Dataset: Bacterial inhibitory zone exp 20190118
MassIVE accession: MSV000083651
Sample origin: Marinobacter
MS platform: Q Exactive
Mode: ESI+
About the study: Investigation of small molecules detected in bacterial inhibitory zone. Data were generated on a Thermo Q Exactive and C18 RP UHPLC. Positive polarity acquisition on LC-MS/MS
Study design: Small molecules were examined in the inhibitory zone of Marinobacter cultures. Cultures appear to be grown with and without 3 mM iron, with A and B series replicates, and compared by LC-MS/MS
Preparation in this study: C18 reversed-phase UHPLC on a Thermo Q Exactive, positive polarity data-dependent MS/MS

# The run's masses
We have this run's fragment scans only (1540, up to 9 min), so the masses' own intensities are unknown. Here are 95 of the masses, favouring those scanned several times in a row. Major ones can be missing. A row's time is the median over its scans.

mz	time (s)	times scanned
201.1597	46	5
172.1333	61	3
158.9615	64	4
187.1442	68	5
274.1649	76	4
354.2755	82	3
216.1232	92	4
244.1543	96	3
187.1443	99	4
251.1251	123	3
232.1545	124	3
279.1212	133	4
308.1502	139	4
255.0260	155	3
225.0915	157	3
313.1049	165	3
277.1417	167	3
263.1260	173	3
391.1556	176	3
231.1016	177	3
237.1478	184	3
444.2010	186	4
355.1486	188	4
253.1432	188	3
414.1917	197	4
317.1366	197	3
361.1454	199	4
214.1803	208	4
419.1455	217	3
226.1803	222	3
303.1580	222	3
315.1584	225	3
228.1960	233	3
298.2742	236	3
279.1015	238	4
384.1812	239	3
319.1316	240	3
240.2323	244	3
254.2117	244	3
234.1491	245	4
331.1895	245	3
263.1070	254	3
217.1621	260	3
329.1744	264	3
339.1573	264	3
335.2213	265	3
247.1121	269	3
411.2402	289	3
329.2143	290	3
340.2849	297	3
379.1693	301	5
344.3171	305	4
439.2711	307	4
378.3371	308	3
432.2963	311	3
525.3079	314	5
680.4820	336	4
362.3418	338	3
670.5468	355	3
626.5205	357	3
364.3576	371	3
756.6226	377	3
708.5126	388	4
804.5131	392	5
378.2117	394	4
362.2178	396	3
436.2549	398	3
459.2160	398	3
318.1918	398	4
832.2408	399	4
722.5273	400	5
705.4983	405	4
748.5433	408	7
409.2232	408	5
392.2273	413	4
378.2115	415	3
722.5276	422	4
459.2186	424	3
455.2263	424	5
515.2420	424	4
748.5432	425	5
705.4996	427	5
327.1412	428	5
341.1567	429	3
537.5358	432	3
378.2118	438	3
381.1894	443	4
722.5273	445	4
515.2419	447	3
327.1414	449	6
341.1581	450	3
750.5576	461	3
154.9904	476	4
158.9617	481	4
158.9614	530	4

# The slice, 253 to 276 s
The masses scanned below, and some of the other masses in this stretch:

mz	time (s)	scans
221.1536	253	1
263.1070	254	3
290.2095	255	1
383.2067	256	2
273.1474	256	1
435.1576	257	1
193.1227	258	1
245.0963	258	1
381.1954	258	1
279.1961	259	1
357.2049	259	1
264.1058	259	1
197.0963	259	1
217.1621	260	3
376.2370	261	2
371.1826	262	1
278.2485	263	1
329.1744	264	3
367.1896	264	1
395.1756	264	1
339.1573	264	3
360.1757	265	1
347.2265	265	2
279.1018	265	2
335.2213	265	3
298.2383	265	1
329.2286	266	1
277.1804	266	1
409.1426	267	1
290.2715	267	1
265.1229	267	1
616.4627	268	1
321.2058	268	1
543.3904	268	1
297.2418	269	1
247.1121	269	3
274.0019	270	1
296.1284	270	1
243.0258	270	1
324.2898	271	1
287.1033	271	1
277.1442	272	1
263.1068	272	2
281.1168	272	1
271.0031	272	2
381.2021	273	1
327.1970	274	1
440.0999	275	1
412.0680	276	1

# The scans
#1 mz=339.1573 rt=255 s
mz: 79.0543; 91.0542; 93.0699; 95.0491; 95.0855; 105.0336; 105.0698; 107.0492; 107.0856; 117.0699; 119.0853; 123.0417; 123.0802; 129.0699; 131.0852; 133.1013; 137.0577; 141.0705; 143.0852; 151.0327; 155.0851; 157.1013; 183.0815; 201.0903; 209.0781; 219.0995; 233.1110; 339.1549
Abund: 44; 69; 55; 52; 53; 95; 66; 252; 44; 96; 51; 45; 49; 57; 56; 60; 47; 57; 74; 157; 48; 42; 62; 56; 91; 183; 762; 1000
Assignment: Tentative composition C19H24NaO4+.

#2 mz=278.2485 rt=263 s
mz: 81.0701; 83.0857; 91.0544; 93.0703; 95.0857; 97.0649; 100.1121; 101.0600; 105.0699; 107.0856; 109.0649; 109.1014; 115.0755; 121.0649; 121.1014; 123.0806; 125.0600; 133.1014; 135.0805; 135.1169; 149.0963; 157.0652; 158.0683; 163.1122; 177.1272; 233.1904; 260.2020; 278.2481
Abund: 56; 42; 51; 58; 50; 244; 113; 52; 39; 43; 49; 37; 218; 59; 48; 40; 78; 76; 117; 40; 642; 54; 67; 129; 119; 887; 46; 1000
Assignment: Ion formula C18H32NO+; adduct and structure open. Estimated probability 0.99.
Peaks:
  278.2481 precursor
  233.1904 C16H25O+
  177.1272 C12H17O+
  163.1122 C11H15O+
  149.0963 C10H13O+
  135.1169 C10H15+
  135.0805 C9H11O+
  133.1014 C10H13+
  123.0806 C8H11O+
  121.1014 C9H13+
  121.0649 C8H9O+
  109.1014 C8H13+
  109.0649 C7H9O+
  107.0856 C8H11+
  105.0699 C8H9+
  100.1121 C6H14N+
  97.0649 C6H9O+
  95.0857 C7H11+
  93.0703 C7H9+
  91.0544 C7H7+
  83.0857 C6H11+
  81.0701 C6H9+

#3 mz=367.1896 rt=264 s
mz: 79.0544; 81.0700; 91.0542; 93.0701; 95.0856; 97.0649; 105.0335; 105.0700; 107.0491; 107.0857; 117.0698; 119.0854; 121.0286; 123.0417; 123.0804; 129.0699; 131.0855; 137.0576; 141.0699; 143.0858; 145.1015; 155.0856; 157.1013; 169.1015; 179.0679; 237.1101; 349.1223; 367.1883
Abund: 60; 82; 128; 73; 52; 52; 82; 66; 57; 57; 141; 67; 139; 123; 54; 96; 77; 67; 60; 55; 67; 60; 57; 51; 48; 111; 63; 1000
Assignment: Ion formula C21H28NaO4+; adduct and structure open. Another ion of the same compound would help confirm this. Estimated probability 0.98.
Peaks:
  367.1883 precursor
  179.0679 C8H12NaO3+
  169.1015 C13H13+
  157.1013 C12H13+
  155.0856 C12H11+
  145.1015 C11H13+
  143.0858 C11H11+
  141.0699 C11H9+
  137.0576 C6H10NaO2+
  131.0855 C10H11+
  129.0699 C10H9+
  123.0804 C8H11O+
  123.0417 C5H8NaO2+
  121.0286 C7H5O2+
  119.0854 C9H11+
  117.0698 C9H9+
  107.0857 C8H11+
  107.0491 C7H7O+
  105.0700 C8H9+
  105.0335 C7H5O+
  97.0649 C6H9O+
  95.0856 C7H11+
  93.0701 C7H9+
  91.0542 C7H7+
  81.0700 C6H9+
  79.0544 C6H7+

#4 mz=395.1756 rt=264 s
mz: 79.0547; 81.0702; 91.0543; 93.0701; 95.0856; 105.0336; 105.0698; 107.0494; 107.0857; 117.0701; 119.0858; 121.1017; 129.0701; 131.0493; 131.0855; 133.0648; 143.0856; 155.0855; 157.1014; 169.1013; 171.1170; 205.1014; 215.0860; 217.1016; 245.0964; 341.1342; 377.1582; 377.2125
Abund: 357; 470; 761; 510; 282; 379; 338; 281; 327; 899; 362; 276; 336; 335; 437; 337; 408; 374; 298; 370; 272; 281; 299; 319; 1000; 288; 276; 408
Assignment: By mass alone: 171.1170 C13H15+, 157.1014 C12H13+, 155.0855 C12H11+, 143.0856 C11H11+, 131.0855 C10H11+, 129.0701 C10H9+, 121.1017 C9H13+, 119.0858 C9H11+, 117.0701 C9H9+, 107.0857 C8H11+, 105.0698 C8H9+, 95.0856 C7H11+, 93.0701 C7H9+, 91.0543 C7H7+, 81.0702 C6H9+, 79.0547 C6H7+. Commonly read as 91.0543 (benzyl or tropylium), though other structures fit. Tentative formulas, best first: C26H23N2O2+ 0.09. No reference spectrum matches.

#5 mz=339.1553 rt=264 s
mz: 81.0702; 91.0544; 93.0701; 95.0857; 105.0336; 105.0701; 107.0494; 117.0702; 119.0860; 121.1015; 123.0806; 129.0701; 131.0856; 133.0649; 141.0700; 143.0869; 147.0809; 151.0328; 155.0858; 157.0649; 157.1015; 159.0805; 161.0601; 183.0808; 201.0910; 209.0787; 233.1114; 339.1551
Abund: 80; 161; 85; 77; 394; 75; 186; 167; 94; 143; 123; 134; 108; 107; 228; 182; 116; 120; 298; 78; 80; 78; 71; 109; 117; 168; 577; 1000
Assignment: Tentative composition C19H24NaO4+. Estimated probability 0.53.
Peaks:
  339.1551 precursor
  209.0787 C9H14NaO4+
  201.0910 C13H13O2+
  183.0808 C13H11O+
  161.0601 C10H9O2+
  159.0805 C11H11O+
  157.1015 C12H13+
  157.0649 C11H9O+
  155.0858 C12H11+
  147.0809 C10H11O+
  143.0869 C11H11+
  141.0700 C11H9+
  133.0649 C9H9O+
  131.0856 C10H11+
  129.0701 C10H9+
  123.0806 C8H11O+
  121.1015 C9H13+
  119.0860 C9H11+
  117.0702 C9H9+
  107.0494 C7H7O+
  105.0701 C8H9+
  105.0336 C7H5O+
  95.0857 C7H11+
  93.0701 C7H9+
  91.0544 C7H7+
  81.0702 C6H9+

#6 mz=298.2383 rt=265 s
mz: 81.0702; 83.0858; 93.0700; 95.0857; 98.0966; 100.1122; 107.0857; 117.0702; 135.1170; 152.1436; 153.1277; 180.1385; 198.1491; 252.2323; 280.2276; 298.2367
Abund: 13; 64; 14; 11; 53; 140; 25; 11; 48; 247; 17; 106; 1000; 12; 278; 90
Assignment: Ion formula C17H32NO3+; adduct and structure open. Estimated probability 1.00. Class: Fatty Acyls.
Peaks:
  298.2367 precursor
  280.2276 C17H30NO2+
  198.1491 C11H20NO2+
  180.1385 C11H18NO+
  152.1436 C10H18N+
  135.1170 C10H15+
  100.1122 C6H14N+
  98.0966 C6H12N+
  83.0858 C6H11+

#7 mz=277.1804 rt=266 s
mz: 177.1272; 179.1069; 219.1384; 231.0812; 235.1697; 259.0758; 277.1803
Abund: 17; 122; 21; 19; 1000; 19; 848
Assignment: C17H25O3+; most likely C17H24O3 as [M+H]+. No structure assigned. Estimated probability 0.74.
Peaks:
  277.1803 precursor
  235.1697 C15H23O2+
  179.1069 C11H15O2+
Possible structures for C17H24O3 [M+H]+ (probability):
  (3,6-ditert-butyl-2-formylphenyl) acetate, CC(=O)Oc1c(C(C)(C)C)ccc(C(C)(C)C)c1C=O (9%)
  (2,6-ditert-butyl-4-formylphenyl) acetate, CC(=O)Oc1c(C(C)(C)C)cc(C=O)cc1C(C)(C)C (4%)
  CC(=O)OC=C1C=C(C(C)(C)C)C(=O)C(C(C)(C)C)=C1 (3%)
  not listed (84%)

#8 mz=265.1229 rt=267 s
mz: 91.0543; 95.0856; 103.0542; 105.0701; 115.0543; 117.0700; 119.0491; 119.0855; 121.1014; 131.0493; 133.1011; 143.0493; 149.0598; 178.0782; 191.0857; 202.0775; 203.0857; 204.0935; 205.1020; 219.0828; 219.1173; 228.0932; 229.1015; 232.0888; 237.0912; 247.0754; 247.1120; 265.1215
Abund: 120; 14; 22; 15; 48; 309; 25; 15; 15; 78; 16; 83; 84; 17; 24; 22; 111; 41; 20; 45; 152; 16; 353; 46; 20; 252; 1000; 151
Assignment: Ion formula C18H17O2+; adduct and structure open. Estimated probability 1.00.
Peaks:
  265.1215 precursor
  247.1120 C18H15O+
  229.1015 C18H13+
  219.1173 C17H15+
  203.0857 C16H11+
  149.0598 C9H9O2+
  143.0493 C10H7O+
  131.0493 C9H7O+
  117.0700 C9H9+
  115.0543 C9H7+
  91.0543 C7H7+

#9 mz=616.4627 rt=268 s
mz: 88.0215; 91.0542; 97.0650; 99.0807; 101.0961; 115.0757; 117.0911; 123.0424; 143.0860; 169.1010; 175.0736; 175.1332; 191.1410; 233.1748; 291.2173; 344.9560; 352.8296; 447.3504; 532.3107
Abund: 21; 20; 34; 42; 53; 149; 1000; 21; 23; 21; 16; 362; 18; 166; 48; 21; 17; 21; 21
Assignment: PPG (10), CC(O)COC(C)COC(C)COC(C)COC(C)COC(C)COC(C)COC(C)COC(C)COC(C)CO or a close isomer (C30H62O11, [M+NH4]+). Estimated probability 0.94. Class: Organooxygen compounds.
Peaks:
  291.2173 C15H31O5+
  233.1748 C12H25O4+
  175.1332 C9H19O3+
  117.0911 C6H13O2+
  115.0757 C6H11O2+
  101.0961 C6H13O+
  99.0807 C6H11O+
Possible structures for C30H62O11 [M+NH4]+ (probability):
  PPG (10), CC(O)COC(C)COC(C)COC(C)COC(C)COC(C)COC(C)COC(C)COC(C)COC(C)CO (47%)
  CC(O)COC(C)COC(C)COC(C)COC(C)COCC(C)OCC(C)OCC(C)OCC(C)OCC(C)O (10%)
  not listed (43%)

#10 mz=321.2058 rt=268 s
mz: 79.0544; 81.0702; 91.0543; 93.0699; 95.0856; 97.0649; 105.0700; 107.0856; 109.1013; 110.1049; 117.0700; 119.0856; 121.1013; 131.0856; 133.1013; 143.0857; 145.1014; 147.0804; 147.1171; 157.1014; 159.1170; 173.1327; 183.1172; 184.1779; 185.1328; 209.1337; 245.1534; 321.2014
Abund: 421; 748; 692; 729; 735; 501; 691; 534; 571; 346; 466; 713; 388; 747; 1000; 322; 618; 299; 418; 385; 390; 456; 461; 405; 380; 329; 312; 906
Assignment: Formula C19H28O4, ion [M+H]+. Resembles 3-HYDROXY-4-(SUCCIN-2-YL)-CARYOLANE delta-LACTONE (CC12CCC3C(CC3(C)C)C3(C1)OC(=O)CC(C(=O)O)C3CC2) but not peak for peak; possibly an isomer. Compound class: Lactones.
Peaks:
  173.1327 C13H17+
  159.1170 C12H15+
  157.1014 C12H13+
  147.1171 C11H15+
  147.0804 C10H11O+
  145.1014 C11H13+
  143.0857 C11H11+
  133.1013 C10H13+
  131.0856 C10H11+
  121.1013 C9H13+
  119.0856 C9H11+
  117.0700 C9H9+
  109.1013 C8H13+
  107.0856 C8H11+
  105.0700 C8H9+
  95.0856 C7H11+
  93.0699 C7H9+
  91.0543 C7H7+
  81.0702 C6H9+
  79.0544 C6H7+

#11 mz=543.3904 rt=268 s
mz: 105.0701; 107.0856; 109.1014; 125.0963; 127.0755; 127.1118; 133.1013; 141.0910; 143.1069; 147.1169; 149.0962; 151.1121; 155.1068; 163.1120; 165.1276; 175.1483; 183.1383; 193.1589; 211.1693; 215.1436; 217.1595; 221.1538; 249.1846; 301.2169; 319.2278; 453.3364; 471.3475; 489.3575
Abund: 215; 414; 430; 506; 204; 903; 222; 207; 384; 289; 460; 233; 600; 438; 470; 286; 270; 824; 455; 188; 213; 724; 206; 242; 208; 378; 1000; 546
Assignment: C30H55O8+; most likely C30H54O8 as [M+H]+. No structure assigned. Estimated probability 0.92. Class: Prenol lipids.
Peaks:
  489.3575 C30H49O5+
  471.3475 C30H47O4+
  453.3364 C30H45O3+
  249.1846 C16H25O2+
  221.1538 C14H21O2+
  217.1595 C15H21O+
  215.1436 C15H19O+
  211.1693 C13H23O2+
  193.1589 C13H21O+
  183.1383 C11H19O2+
  175.1483 C13H19+
  165.1276 C11H17O+
  163.1120 C11H15O+
  155.1068 C9H15O2+
  151.1121 C10H15O+
  149.0962 C10H13O+
  147.1169 C11H15+
  143.1069 C8H15O2+
  141.0910 C8H13O2+
  133.1013 C10H13+
  127.1118 C8H15O+
  127.0755 C7H11O2+
  125.0963 C8H13O+
  109.1014 C8H13+
  107.0856 C8H11+
  105.0701 C8H9+

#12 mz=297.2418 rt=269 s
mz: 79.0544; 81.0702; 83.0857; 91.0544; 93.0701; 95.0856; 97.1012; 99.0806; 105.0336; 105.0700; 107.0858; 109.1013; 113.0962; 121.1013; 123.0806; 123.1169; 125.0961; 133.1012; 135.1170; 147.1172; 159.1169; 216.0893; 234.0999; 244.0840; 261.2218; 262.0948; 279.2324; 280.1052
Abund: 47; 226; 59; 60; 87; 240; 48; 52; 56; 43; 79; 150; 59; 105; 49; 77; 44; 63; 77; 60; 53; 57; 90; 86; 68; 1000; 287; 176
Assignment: Ion formula C18H33O3+; adduct and structure open. Much of the strong signal is not assigned to this ion.

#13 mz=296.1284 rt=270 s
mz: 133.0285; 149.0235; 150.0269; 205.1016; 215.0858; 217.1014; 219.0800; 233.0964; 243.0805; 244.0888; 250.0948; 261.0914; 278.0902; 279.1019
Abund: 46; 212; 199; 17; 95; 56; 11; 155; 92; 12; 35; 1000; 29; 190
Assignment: Ion formula C18H18NO3+; adduct and structure open. Estimated probability 1.00.
Peaks:
  279.1019 C18H15O3+
  261.0914 C18H13O2+
  243.0805 C18H11O+
  233.0964 C17H13O+
  217.1014 C17H13+
  215.0858 C17H11+
  149.0235 C8H5O3+
  133.0285 C8H5O2+

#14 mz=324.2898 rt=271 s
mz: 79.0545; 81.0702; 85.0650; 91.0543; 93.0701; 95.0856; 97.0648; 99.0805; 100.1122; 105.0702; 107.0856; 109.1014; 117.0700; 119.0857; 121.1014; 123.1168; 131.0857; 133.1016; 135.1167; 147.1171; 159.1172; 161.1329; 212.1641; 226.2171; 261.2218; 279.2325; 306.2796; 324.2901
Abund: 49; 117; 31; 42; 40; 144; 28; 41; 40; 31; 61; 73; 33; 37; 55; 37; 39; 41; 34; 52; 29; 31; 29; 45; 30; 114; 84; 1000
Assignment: C20H38NO2+; most likely C20H37NO2 as [M+H]+. No structure assigned. Estimated probability 0.76.
Peaks:
  324.2901 precursor
  306.2796 C20H36NO+
  279.2325 C18H31O2+
  261.2218 C18H29O+
  226.2171 C14H28NO+
  212.1641 C12H22NO2+
  161.1329 C12H17+
  159.1172 C12H15+
  147.1171 C11H15+
  135.1167 C10H15+
  133.1016 C10H13+
  131.0857 C10H11+
  123.1168 C9H15+
  121.1014 C9H13+
  119.0857 C9H11+
  117.0700 C9H9+
  109.1014 C8H13+
  107.0856 C8H11+
  105.0702 C8H9+
  100.1122 C6H14N+
  99.0805 C6H11O+
  97.0648 C6H9O+
  95.0856 C7H11+
  93.0701 C7H9+
  91.0543 C7H7+
  85.0650 C5H9O+
  81.0702 C6H9+
  79.0545 C6H7+

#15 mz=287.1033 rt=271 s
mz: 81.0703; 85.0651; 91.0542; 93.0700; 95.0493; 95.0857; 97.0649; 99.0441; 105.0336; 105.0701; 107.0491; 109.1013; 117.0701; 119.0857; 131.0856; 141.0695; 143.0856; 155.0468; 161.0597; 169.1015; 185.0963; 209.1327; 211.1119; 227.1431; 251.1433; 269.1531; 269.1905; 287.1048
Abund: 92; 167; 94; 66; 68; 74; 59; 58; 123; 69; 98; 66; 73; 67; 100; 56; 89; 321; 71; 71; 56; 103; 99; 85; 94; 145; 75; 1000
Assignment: Ion formula C18H16NaO2+; adduct and structure open. Another ion of the same compound would help confirm this. Estimated probability 0.91.
Peaks:
  287.1048 precursor
  211.1119 C15H15O+
  185.0963 C13H13O+
  169.1015 C13H13+
  161.0597 C10H9O2+
  155.0468 C9H8NaO+
  143.0856 C11H11+
  141.0695 C11H9+
  131.0856 C10H11+
  119.0857 C9H11+
  117.0701 C9H9+
  107.0491 C7H7O+
  105.0701 C8H9+
  105.0336 C7H5O+
  99.0441 C5H7O2+
  97.0649 C6H9O+
  95.0857 C7H11+
  95.0493 C6H7O+
  93.0700 C7H9+
  91.0542 C7H7+
  85.0651 C5H9O+
  81.0703 C6H9+

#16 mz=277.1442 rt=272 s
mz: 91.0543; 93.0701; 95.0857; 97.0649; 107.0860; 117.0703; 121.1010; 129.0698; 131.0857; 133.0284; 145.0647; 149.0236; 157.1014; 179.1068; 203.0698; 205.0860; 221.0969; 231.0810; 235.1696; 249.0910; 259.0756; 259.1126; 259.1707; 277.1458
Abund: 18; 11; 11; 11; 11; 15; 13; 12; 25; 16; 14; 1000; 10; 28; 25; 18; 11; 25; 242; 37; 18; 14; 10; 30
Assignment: Ion formula C16H21O4+; adduct and structure open. Estimated probability 0.98. Class: Benzene and substituted derivatives.
Peaks:
  277.1458 precursor
  149.0236 C8H5O3+

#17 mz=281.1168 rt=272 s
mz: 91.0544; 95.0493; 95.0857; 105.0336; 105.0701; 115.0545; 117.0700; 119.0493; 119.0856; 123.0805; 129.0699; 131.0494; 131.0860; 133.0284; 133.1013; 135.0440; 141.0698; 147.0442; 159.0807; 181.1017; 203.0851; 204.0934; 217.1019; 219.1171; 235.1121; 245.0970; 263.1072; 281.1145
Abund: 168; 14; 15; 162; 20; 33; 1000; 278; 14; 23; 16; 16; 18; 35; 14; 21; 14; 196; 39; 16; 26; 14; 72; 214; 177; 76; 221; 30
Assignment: Ion formula C18H17O3+; adduct and structure open. Estimated probability 0.97.
Peaks:
  281.1145 precursor
  263.1072 C18H15O2+
  245.0970 C18H13O+
  235.1121 C17H15O+
  219.1171 C17H15+
  217.1019 C17H13+
  147.0442 C9H7O2+
  119.0493 C8H7O+
  117.0700 C9H9+
  105.0336 C7H5O+
  91.0544 C7H7+

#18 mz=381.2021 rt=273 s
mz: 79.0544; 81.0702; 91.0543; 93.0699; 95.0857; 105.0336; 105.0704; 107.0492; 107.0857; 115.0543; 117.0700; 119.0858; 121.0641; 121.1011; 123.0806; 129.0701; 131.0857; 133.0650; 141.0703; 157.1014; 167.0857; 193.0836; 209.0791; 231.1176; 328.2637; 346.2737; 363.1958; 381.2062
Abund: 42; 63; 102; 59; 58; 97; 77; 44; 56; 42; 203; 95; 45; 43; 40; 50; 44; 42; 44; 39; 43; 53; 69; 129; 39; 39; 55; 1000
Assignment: By mass alone: 157.1014 C12H13+, 141.0703 C11H9+, 131.0857 C10H11+, 129.0701 C10H9+, 121.1011 C9H13+, 119.0858 C9H11+, 117.0700 C9H9+, 115.0543 C9H7+, 107.0857 C8H11+, 105.0704 C8H9+, 95.0857 C7H11+, 93.0699 C7H9+, 91.0543 C7H7+, 81.0702 C6H9+, 79.0544 C6H7+. Commonly read as 91.0543 (benzyl or tropylium), though other structures fit. Tentative formulas, best first: C19H29N2O6+ 0.14. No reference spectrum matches.

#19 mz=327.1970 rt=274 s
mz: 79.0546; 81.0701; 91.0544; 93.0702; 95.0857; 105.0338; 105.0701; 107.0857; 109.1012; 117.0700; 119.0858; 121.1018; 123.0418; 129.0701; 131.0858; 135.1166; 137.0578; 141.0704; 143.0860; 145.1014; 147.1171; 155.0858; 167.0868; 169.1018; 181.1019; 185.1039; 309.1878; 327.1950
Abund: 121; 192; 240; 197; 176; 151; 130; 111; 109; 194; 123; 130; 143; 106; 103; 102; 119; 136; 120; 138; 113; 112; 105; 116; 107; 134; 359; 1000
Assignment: Tentative composition C21H27O3+. Estimated probability 0.54.
Peaks:
  327.1950 precursor
  309.1878 C21H25O2+
  181.1019 C14H13+
  169.1018 C13H13+
  167.0868 C13H11+
  155.0858 C12H11+
  147.1171 C11H15+
  145.1014 C11H13+
  143.0860 C11H11+
  141.0704 C11H9+
  135.1166 C10H15+
  131.0858 C10H11+
  129.0701 C10H9+
  121.1018 C9H13+
  119.0858 C9H11+
  117.0700 C9H9+
  109.1012 C8H13+
  107.0857 C8H11+
  105.0701 C8H9+
  105.0338 C7H5O+
  95.0857 C7H11+
  93.0702 C7H9+
  91.0544 C7H7+
  81.0701 C6H9+
  79.0546 C6H7+

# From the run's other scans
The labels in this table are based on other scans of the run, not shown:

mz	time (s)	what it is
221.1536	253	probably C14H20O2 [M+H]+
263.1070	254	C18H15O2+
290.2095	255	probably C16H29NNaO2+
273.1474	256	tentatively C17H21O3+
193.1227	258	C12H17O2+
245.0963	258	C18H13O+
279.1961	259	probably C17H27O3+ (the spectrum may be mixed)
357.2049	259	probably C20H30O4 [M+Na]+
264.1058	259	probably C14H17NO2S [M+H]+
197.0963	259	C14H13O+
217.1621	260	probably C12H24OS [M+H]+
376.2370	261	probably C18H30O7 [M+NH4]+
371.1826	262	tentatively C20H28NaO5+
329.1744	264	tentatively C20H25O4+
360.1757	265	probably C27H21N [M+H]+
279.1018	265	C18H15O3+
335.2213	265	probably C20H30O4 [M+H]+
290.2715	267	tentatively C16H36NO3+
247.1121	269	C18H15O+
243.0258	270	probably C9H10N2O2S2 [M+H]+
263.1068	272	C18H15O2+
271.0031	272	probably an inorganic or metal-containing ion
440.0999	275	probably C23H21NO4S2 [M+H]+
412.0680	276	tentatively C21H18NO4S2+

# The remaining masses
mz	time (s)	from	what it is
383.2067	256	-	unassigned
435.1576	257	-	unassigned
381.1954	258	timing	probably [M+Na]+ of the molecule that gives 376.2370 (C18H30O7)
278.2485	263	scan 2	C18H32NO+
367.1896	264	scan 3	probably C21H28NaO4+
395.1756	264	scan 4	unassigned
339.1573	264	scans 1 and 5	tentatively C19H24NaO4+
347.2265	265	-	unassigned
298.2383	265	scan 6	C17H32NO3+
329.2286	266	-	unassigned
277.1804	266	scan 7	probably C17H24O3 [M+H]+
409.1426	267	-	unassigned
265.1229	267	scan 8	C18H17O2+
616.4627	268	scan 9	PPG (10) or an isomer, C30H62O11 [M+NH4]+, usually a lab contaminant
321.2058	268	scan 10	tentatively 3-HYDROXY-4-(SUCCIN-2-YL)-CARYOLANE delta-LACTONE or an isomer, C19H28O4 [M+H]+
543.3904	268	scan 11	probably C30H54O8 [M+H]+
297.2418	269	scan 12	probably C18H33O3+ (the spectrum may be mixed)
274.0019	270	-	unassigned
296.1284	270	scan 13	C18H18NO3+
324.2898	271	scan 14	probably C20H37NO2 [M+H]+
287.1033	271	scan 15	probably C18H16NaO2+
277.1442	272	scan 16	C16H21O4+
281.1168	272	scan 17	C18H17O3+
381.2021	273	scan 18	unassigned
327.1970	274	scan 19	tentatively C21H27O3+

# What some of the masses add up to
- At 261 s, 2 masses probably come from one molecule, C18H30O7: 376.2370 [M+NH4]+ and 381.1954 [M+Na]+.